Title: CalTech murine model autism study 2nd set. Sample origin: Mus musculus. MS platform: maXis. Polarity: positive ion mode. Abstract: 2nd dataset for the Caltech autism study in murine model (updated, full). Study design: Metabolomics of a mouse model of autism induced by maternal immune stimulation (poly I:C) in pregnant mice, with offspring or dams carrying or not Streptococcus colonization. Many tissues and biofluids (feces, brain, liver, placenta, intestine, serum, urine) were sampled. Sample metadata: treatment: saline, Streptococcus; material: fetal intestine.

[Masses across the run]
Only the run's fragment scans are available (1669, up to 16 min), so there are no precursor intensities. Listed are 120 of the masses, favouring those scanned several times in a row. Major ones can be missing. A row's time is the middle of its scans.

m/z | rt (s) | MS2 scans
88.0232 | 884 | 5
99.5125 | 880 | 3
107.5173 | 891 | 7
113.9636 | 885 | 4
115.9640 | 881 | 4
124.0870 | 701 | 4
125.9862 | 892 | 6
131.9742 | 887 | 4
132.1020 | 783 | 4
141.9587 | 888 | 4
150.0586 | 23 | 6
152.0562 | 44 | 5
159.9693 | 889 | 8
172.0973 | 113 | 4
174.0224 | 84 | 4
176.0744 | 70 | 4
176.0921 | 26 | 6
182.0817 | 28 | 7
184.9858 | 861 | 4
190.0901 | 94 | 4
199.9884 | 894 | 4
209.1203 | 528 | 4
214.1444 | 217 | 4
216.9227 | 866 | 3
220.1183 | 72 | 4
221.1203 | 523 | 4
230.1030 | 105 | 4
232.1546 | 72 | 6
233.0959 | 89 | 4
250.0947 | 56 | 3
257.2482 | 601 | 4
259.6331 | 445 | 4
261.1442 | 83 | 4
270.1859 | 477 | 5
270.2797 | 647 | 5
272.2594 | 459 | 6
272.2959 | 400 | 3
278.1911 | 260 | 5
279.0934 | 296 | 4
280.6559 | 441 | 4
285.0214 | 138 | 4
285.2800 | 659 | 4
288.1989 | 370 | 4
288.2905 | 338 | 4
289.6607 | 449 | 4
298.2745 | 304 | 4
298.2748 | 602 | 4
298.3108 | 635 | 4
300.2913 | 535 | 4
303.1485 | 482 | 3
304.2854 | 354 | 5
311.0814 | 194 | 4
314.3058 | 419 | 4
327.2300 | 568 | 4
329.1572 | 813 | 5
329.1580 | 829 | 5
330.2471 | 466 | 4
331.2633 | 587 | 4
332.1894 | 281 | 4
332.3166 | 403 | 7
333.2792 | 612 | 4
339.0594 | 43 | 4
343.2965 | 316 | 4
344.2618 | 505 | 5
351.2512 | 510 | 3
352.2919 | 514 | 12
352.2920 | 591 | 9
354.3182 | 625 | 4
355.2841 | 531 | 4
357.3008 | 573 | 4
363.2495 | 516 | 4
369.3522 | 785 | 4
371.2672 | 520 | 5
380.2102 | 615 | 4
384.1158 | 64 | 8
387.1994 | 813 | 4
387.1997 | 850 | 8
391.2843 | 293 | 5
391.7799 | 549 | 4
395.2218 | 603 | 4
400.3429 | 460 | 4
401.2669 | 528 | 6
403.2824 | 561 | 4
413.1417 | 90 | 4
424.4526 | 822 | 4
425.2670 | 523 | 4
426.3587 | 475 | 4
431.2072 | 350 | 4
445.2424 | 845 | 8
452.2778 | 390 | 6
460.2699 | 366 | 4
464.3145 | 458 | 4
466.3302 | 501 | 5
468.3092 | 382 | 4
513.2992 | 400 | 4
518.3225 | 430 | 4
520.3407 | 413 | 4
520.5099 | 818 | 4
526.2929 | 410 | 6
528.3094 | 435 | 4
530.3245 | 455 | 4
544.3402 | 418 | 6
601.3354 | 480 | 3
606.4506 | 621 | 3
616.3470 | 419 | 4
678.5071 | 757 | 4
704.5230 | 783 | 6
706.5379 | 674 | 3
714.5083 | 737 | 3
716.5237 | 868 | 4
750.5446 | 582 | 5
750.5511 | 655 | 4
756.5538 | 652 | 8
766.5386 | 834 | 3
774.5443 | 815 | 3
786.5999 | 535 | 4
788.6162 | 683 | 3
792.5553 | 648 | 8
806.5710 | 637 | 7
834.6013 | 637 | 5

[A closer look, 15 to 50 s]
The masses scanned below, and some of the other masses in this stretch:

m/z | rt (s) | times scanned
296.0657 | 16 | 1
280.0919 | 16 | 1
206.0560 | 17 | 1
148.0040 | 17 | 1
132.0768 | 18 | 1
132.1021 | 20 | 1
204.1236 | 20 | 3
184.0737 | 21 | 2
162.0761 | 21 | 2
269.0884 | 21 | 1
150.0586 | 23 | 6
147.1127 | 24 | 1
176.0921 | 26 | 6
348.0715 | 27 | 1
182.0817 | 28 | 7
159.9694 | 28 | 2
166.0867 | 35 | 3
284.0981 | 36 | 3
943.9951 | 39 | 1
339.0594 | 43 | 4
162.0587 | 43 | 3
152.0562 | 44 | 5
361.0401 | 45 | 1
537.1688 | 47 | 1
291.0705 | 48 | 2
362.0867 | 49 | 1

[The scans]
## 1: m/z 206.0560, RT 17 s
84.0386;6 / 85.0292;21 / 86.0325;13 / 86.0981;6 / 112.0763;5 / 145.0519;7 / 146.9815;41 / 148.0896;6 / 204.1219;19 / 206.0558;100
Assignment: Tentative composition C5H14NNaO4P+. A better scan would help confirm this.

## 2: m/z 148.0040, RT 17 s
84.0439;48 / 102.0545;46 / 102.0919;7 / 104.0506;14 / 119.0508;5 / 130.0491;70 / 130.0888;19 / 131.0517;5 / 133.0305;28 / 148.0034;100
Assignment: Tentative composition C2H7NNaO3S+.

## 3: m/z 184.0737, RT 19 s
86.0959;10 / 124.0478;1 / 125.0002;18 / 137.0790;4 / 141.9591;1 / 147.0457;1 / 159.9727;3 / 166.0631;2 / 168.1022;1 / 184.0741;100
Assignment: The ion is C5H15NO4P+. (p = 0.96).
Peak formulas, by exact mass:
m/z 184.0741 precursor
m/z 166.0631 C5H13NO3P+
m/z 125.0002 C2H6O4P+
m/z 86.0959 C5H12N+

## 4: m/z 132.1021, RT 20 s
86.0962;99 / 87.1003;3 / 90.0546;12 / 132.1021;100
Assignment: Ion C6H14NO2+, likely [M+H]+ of C6H13NO2; structure open. (p = 0.99). Likely class: Carboxylic acids and derivatives.
Peak formulas, by exact mass:
m/z 132.1021 precursor
m/z 90.0546 C3H8NO2+
m/z 86.0962 C5H12N+
Structure candidates for C6H13NO2 [M+H]+, most likely first:
2-(propylamino)propanoic acid, CCCNC(C)C(=O)O: 10%
Leucine, CC(C)CC(N)C(=O)O: 9%
none of these: 81%

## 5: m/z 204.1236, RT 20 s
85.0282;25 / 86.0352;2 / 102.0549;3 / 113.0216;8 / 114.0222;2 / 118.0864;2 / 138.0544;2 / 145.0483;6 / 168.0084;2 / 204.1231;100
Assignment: The ion is C9H18NO4+. A better scan would help confirm this. (p = 0.98).
Peak formulas, by exact mass:
m/z 204.1231 precursor
m/z 138.0544 C7H8NO2+
m/z 118.0864 C5H12NO2+
m/z 102.0549 C4H8NO2+
m/z 85.0282 C4H5O2+

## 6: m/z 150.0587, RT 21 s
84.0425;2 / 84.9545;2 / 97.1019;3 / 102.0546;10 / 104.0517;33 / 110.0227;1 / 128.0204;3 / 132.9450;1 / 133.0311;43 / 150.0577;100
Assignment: [M+H]+ of C5H11NO2S, probably Methionine, CSCCC(N)C(=O)O. (p = 0.78). Likely class: Carboxylic acids and derivatives. A better scan would help confirm this.
Peak formulas, by exact mass:
m/z 150.0577 precursor
m/z 133.0311 C5H9O2S+
m/z 102.0546 C4H8NO2+
Structure candidates for C5H11NO2S [M+H]+, most likely first:
Methionine, CSCCC(N)C(=O)O: 78%
none of these: 22%

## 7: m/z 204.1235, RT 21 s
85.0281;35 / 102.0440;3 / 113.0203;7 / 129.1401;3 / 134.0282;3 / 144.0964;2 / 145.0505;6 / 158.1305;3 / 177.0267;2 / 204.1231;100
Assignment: Tentatively Acetylcarnitine, CC(=O)OC(CC(=O)O)C[N+](C)(C)C (C9H18NO4, [M]+). (p = 0.56).
Peak formulas, by exact mass:
m/z 204.1231 precursor
m/z 145.0505 C6H9O4+
m/z 85.0281 C4H5O2+
Structure candidates for C9H18NO4 [M]+, most likely first:
Acetylcarnitine, CC(=O)OC(CC(=O)O)C[N+](C)(C)C: 56%
none of these: 44%

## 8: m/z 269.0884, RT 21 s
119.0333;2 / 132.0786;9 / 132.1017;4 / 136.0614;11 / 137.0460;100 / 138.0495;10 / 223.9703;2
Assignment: [M+H]+ of C10H12N4O5, probably Inosine, O=c1nc[nH]c2c1ncn2C1OC(CO)C(O)C1O. (p = 0.89). Likely class: Purine nucleosides.
Peak formulas, by exact mass:
m/z 137.0460 C5H5N4O+
m/z 136.0614 C4H10NO4+
Structure candidates for C10H12N4O5 [M+H]+, most likely first:
Inosine, O=c1nc[nH]c2c1ncn2C1OC(CO)C(O)C1O: 89%
none of these: 11%

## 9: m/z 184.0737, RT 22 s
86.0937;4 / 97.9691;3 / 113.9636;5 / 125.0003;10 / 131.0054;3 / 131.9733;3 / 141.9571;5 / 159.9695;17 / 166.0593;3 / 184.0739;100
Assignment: Tentative composition C5H15NO4P+.

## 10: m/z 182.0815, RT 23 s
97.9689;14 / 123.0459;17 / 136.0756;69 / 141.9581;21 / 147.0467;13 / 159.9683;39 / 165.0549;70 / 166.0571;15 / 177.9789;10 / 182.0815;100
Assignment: [M+H]+ of C9H11NO3, probably Tyrosine, NC(Cc1ccc(O)cc1)C(=O)O. (p = 0.87). Likely class: Carboxylic acids and derivatives. A better scan would help confirm this.
Peak formulas, by exact mass:
m/z 182.0815 precursor
m/z 165.0549 C9H9O3+
m/z 136.0756 C8H10NO+ tyrosine immonium
Structure candidates for C9H11NO3 [M+H]+, most likely first:
Tyrosine, NC(Cc1ccc(O)cc1)C(=O)O: 87%
none of these: 13%

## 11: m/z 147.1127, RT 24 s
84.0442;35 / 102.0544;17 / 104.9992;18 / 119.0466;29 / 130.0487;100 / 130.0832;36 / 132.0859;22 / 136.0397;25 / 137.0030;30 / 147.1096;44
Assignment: Tentative composition C6H15N2O2+. Some main peaks are unassigned, so the spectrum may be mixed.

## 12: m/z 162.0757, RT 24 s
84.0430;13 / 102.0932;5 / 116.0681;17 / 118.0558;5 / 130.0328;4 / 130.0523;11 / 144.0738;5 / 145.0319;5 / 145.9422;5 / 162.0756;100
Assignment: The ion is C6H12NO4+. A better scan would help confirm this.

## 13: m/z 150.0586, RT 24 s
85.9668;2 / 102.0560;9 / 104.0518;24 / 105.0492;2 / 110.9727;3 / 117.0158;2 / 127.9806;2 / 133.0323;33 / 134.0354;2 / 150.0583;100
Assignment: [M+H]+ of C5H11NO2S, probably Methionine, CSCCC(N)C(=O)O. (p = 0.85). Likely class: Carboxylic acids and derivatives. A better scan would help confirm this.
Peak formulas, by exact mass:
m/z 150.0583 precursor
m/z 133.0323 C5H9O2S+
m/z 102.0560 C4H8NO2+
Structure candidates for C5H11NO2S [M+H]+, most likely first:
Methionine, CSCCC(N)C(=O)O: 85%
none of these: 15%

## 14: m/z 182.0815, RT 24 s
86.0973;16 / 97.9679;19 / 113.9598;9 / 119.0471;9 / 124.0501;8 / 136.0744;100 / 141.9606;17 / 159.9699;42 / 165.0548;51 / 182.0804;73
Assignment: The ion is C9H12NO3+. A better scan would help confirm this.

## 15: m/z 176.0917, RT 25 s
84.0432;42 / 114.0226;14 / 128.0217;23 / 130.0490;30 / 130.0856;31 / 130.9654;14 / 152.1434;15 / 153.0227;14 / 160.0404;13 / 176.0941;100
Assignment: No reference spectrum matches. No confident formula. Mass differences fit CH2O2 to 130.0856, C2H6O to 130.0490.

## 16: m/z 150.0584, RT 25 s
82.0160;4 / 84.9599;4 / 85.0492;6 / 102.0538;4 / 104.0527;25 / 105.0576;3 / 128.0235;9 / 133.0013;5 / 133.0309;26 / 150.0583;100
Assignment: The ion is C5H12NO2S+. A better scan would help confirm this.

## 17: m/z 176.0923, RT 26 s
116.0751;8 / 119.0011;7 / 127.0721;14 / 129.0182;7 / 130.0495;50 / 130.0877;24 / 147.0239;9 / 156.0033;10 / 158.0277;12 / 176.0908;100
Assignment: Ion C7H14NO4+, likely [M+H]+ of C7H13NO4; structure open.

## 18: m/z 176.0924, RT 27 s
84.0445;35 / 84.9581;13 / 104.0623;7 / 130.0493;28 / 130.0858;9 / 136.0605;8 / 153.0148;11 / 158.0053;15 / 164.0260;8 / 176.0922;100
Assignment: The ion is C7H14NO4+. A better scan would help confirm this.

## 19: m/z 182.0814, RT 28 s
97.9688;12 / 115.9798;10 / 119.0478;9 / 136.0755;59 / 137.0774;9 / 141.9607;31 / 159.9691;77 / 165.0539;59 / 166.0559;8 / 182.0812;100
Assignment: The ion is C9H12NO3+. A better scan would help confirm this.

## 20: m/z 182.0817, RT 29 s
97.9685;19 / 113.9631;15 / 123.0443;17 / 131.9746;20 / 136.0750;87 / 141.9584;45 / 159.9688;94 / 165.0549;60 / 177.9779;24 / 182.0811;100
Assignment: The ion is C9H12NO3+.

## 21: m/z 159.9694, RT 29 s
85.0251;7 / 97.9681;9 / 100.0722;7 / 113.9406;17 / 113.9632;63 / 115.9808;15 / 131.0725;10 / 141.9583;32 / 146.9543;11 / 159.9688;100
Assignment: Likely inorganic or metal-containing ion. (p = 0.65)

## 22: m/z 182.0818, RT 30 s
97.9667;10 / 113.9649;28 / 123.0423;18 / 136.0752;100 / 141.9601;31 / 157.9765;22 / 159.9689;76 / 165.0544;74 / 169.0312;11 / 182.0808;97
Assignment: Best structure, with high confidence: Tyrosine, NC(Cc1ccc(O)cc1)C(=O)O (C9H11NO3, [M+H]+).

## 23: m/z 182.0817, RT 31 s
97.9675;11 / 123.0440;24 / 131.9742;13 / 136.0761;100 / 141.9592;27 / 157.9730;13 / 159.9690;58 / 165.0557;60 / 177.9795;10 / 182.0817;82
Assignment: [M+H]+ of C9H11NO3, probably Tyrosine, NC(Cc1ccc(O)cc1)C(=O)O. (p = 0.84). Likely class: Carboxylic acids and derivatives. A better scan would help confirm this.
Peak formulas, by exact mass:
m/z 182.0817 precursor
m/z 165.0557 C9H9O3+
m/z 136.0761 C8H10NO+ tyrosine immonium
m/z 123.0440 C7H7O2+
Structure candidates for C9H11NO3 [M+H]+, most likely first:
Tyrosine, NC(Cc1ccc(O)cc1)C(=O)O: 84%
none of these: 16%

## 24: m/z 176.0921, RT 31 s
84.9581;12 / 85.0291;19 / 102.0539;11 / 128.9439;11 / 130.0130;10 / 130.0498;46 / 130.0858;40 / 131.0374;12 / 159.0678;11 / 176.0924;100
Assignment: Tentatively Poly(gamma-ethyl L-glutamate), CCOC(=O)CCC(N)C(=O)O (C7H13NO4, [M+H]+).

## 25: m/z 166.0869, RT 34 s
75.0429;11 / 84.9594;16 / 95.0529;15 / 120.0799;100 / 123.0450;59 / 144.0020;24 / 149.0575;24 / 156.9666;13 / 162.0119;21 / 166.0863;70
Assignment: The ion is C9H12NO2+.

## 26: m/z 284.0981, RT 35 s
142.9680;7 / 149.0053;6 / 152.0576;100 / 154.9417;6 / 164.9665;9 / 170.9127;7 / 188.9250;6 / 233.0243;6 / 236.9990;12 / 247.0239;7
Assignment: Ion C10H14N5O5+, likely [M+H]+ of C10H13N5O5; structure open. A better scan would help confirm this. (p = 0.89).
Peak formulas, by exact mass:
m/z 152.0576 C5H6N5O+
Structure candidates for C10H13N5O5 [M+H]+, most likely first:
Guanosine, Nc1nc2c(ncn2C2OC(CO)C(O)C2O)c(=O)[nH]1: 9%
Nc1[nH]c(=O)nc2c1ncn2C1(O)C(O)COC1CO: 3%
none of these: 88%

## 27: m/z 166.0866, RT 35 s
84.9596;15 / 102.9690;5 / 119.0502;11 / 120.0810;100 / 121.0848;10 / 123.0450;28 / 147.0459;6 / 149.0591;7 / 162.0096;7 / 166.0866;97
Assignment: Ion C9H12NO2+, likely [M+H]+ of C9H11NO2; structure open. (p = 0.94).
Peak formulas, by exact mass:
m/z 166.0866 precursor
m/z 149.0591 C9H9O2+
m/z 123.0450 C7H7O2+
m/z 120.0810 C8H10N+
m/z 119.0502 C8H7O+
Structure candidates for C9H11NO2 [M+H]+, most likely first:
Phenylalanine, NC(Cc1ccccc1)C(=O)O: 12%
none of these: 88%

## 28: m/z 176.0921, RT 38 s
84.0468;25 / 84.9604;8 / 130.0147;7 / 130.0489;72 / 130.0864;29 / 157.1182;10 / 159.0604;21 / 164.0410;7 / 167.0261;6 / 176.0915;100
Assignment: The ion is C7H14NO4+. A better scan would help confirm this.

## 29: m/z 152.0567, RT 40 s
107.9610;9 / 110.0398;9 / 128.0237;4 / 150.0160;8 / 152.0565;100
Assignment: Tentative composition C5H6N5O+.

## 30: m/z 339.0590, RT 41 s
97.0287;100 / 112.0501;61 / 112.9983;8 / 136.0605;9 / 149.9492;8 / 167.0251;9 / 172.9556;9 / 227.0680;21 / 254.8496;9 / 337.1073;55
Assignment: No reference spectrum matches. No confident formula. Small ions: 112.0501 C4H6N3O+, 97.0287 C5H5O2+.

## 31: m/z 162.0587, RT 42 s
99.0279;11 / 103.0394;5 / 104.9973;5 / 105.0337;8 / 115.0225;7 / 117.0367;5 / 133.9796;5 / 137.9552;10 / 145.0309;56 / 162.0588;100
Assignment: Tentative composition C6H12NO2S+.

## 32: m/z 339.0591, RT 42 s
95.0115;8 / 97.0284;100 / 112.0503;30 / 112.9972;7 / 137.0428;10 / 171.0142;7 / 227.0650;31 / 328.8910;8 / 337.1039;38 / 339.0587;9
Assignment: Tentative composition C10H16N2O9P+.

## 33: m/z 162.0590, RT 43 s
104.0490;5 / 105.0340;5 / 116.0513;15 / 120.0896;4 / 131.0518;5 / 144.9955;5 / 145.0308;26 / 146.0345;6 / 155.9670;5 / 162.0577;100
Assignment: The ion is C6H12NO2S+. A better scan would help confirm this.

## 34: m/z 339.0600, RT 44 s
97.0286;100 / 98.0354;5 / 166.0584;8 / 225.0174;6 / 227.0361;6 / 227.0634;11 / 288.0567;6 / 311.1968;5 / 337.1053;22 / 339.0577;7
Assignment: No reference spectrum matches. No confident formula. Small ions: 98.0354 C3H4N3O+, 97.0286 C5H5O2+.

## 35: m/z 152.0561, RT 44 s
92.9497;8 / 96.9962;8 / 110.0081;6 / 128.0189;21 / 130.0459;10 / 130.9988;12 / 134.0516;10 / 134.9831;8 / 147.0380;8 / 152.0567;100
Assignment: Tentative composition C5H6N5O+. A better scan would help confirm this.

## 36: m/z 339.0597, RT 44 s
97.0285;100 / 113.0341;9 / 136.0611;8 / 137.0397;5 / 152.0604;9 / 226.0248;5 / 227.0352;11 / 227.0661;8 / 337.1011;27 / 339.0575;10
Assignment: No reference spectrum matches. No confident formula. Small ions: 113.0341 C4H5N2O2+, 97.0285 C5H5O2+.

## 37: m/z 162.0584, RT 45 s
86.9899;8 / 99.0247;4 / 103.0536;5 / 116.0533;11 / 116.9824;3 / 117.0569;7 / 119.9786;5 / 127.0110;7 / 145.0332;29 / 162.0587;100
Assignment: Ion C6H12NO2S+, likely [M+H]+ of C6H11NO2S; structure open.

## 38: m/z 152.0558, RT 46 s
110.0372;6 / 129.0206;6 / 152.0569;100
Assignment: The ion is C4H10NO5+. Possibly formed in the source.

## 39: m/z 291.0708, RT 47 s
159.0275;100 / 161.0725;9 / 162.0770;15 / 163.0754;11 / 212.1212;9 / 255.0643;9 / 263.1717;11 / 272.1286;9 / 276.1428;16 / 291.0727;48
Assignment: Tentatively Inosine, O=c1nc[nH]c2c1ncn2C1OC(CO)C(O)C1O (C10H12N4O5, [M+Na]+). A better scan would help confirm this. (p = 0.67).
Peak formulas, by exact mass:
m/z 291.0727 precursor
m/z 159.0275 C5H4N4NaO+
Structure candidates for C10H12N4O5 [M+Na]+, most likely first:
Inosine, O=c1nc[nH]c2c1ncn2C1OC(CO)C(O)C1O: 67%
none of these: 33%

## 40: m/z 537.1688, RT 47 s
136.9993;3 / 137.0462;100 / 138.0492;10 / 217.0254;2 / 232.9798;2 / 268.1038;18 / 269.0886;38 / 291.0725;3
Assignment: Elutes with scan 39, and together they fit one molecule, C10H12N4O5, as [M+Na]+ there and [2M+H]+ here. So this ion is probably C20H25N8O10+.
Peak formulas, by exact mass:
m/z 269.0886 C10H13N4O5+
m/z 137.0462 C5H5N4O+

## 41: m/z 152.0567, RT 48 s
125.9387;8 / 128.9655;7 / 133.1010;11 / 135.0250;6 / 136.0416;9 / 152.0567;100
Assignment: Tentative composition C5H6N5O+.

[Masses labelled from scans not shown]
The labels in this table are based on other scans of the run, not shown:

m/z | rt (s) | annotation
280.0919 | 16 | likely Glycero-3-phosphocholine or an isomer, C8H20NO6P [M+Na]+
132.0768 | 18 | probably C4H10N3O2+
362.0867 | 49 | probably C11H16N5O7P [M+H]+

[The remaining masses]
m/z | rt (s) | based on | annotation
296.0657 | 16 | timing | probably [M+K]+ of the molecule that gives 280.0919 (likely Glycero-3-phosphocholine or an isomer)
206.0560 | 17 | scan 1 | tentatively C5H14NNaO4P+
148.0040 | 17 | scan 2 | tentatively C2H7NNaO3S+
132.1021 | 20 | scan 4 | probably C6H13NO2 [M+H]+
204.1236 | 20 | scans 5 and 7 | tentatively Acetylcarnitine, C9H18NO4 [M]+
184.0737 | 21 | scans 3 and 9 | C5H15NO4P+
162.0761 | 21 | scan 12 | probably C6H12NO4+
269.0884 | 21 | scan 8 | likely Inosine, C10H12N4O5 [M+H]+
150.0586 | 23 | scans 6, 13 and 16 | likely Methionine, C5H11NO2S [M+H]+
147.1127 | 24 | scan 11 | tentatively C6H15N2O2+ (the spectrum may be mixed)
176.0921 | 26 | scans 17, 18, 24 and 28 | tentatively Poly(gamma-ethyl L-glutamate), C7H13NO4 [M+H]+
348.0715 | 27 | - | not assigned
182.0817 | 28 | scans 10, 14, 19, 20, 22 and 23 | likely Tyrosine, C9H11NO3 [M+H]+
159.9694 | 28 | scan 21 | probably an inorganic or metal-containing ion
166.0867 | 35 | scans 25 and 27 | probably C9H11NO2 [M+H]+
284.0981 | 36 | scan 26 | probably C10H13N5O5 [M+H]+
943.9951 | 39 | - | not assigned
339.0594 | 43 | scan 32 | tentatively C10H16N2O9P+
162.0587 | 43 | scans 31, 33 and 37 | probably C6H11NO2S [M+H]+
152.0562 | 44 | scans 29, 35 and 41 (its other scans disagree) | tentatively C5H6N5O+
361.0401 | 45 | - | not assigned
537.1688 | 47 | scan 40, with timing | probably [2M+H]+ of the molecule that gives 291.0705 (tentatively Inosine)
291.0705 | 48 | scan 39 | tentatively Inosine, C10H12N4O5 [M+Na]+

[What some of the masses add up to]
- At 16 s, 2 masses probably come from one molecule, likely Glycero-3-phosphocholine or an isomer (C8H20NO6P): 280.0919 [M+Na]+ and 296.0657 [M+K]+.
- At 48 s, 2 masses probably come from one molecule, tentatively Inosine (C10H12N4O5): 291.0705 [M+Na]+ and 537.1688 [2M+H]+.